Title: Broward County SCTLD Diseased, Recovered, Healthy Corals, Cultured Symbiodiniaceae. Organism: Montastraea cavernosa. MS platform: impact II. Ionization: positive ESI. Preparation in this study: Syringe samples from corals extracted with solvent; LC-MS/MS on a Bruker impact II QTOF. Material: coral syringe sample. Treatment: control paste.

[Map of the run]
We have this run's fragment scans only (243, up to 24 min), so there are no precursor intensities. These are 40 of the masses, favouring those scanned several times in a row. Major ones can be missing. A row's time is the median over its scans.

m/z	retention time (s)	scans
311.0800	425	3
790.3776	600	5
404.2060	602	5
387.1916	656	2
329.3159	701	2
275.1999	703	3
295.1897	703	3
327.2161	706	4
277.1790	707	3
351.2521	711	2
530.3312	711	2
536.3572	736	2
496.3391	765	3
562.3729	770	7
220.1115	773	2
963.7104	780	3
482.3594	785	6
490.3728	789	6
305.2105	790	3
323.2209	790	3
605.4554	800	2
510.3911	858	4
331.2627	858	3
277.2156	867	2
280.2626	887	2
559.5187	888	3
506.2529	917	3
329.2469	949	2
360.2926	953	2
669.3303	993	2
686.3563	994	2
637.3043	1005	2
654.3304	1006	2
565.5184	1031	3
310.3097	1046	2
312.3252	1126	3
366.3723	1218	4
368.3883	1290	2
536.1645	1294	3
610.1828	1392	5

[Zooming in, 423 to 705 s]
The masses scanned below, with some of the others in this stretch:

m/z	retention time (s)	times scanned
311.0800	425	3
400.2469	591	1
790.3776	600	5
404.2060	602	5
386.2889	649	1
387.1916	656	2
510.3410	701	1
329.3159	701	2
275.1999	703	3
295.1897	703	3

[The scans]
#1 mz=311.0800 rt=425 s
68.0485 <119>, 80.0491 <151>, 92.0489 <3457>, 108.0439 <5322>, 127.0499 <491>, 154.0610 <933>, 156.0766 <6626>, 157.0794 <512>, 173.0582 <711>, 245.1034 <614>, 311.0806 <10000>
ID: Putatively Sulfadimethoxine (C12H14N4O4S, [M+H]+): COc1cc(NS(=O)(=O)c2ccc(N)cc2)nc(OC)n1.
Fragment ions:
- 68.0485: C4H6N+
- 92.0489: C6H6N+
- 108.0439: C6H6NO+
- 127.0499: C5H7N2O2+ loss of C7H8N2O2S
- 154.0610: C6H8N3O2+ loss of C6H7NO2S
- 156.0766: C6H10N3O2+ loss of C6H5NO2S
- 311.0806: C12H15N4O4S+ precursor

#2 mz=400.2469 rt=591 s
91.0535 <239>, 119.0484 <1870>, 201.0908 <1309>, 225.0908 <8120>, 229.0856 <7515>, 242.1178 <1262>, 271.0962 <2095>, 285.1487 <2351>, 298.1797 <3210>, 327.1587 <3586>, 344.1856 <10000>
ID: Tentative composition C24H34NO4+. Confidence 0.83.
Fragment ions:
- 119.0484: C8H7O+
- 201.0908: C13H13O2+ loss of C11H21NO2
- 225.0908: C15H13O2+ loss of C9H21NO2
- 229.0856: C14H13O3+ loss of C10H21NO
- 271.0962: C16H15O4+ loss of C8H19N
- 298.1797: C19H24NO2+ loss of C5H10O2
- 327.1587: C20H23O4+ loss of C4H11N

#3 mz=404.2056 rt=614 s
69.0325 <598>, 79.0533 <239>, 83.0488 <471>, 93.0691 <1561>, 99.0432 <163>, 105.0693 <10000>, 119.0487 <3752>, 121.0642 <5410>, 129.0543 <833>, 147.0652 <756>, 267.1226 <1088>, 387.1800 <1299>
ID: Composition C22H30NO6+; not identified further. Confidence 1.00.
Fragment ions:
- 69.0325: C4H5O+
- 83.0488: C5H7O+
- 93.0691: C7H9+
- 105.0693: C8H9+
- 119.0487: C8H7O+
- 121.0642: C8H9O+
- 129.0543: C6H9O3+
- 147.0652: C6H11O4+
- 267.1226: C14H19O5+ loss of C8H11NO
- 387.1800: C22H27O6+ loss of NH3

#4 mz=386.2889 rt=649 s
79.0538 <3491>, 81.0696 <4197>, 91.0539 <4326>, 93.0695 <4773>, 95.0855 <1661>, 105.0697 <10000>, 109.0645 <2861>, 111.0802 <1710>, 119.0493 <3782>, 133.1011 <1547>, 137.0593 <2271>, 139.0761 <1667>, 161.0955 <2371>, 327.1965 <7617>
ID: Tentative composition C21H40NO5+. Confidence 0.76.
Fragment ions:
- 79.0538: C6H7+
- 81.0696: C6H9+
- 91.0539: C7H7+
- 93.0695: C7H9+
- 95.0855: C7H11+
- 105.0697: C8H9+
- 109.0645: C7H9O+
- 111.0802: C7H11O+
- 119.0493: C8H7O+
- 133.1011: C10H13+
- 137.0593: C8H9O2+
- 161.0955: C11H13O+

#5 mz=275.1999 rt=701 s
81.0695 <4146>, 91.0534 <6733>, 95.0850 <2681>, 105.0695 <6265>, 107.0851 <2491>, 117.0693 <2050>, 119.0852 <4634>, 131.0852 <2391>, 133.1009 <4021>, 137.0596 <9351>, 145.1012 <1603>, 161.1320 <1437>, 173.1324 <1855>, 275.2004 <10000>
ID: Composition C18H27O2+; not identified further. Confidence 1.00.
Fragment ions:
- 81.0695: C6H9+ loss of C12H18O2
- 91.0534: C7H7+ loss of C11H20O2
- 95.0850: C7H11+ loss of C11H16O2
- 105.0695: C8H9+ loss of C10H18O2
- 107.0851: C8H11+ loss of C10H16O2
- 117.0693: C9H9+ loss of C9H18O2
- 119.0852: C9H11+ loss of C9H16O2
- 131.0852: C10H11+ loss of C8H16O2
- 133.1009: C10H13+ loss of C8H14O2
- 137.0596: C8H9O2+ loss of C10H18
- 145.1012: C11H13+ loss of C7H14O2
- 161.1320: C12H17+ loss of C6H10O2
- 173.1324: C13H17+ loss of C5H10O2
- 275.2004: C18H27O2+ precursor

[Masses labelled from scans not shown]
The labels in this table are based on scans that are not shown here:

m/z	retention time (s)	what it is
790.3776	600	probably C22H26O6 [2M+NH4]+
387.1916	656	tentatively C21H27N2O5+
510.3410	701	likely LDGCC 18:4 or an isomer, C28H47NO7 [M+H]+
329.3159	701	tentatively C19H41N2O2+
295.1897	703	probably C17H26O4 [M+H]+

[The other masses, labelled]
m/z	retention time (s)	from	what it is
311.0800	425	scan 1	putatively Sulfadimethoxine, C12H14N4O4S [M+H]+, often an added standard
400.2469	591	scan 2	tentatively C24H34NO4+
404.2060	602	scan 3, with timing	probably [M+NH4]+ of the molecule that gives 790.3776 (C22H26O6)
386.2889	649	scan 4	tentatively C21H40NO5+
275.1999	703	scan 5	C18H27O2+

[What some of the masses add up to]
- At 600 s, 2 masses probably come from one molecule, C22H26O6: 790.3776 [2M+NH4]+ and 404.2060 [M+NH4]+.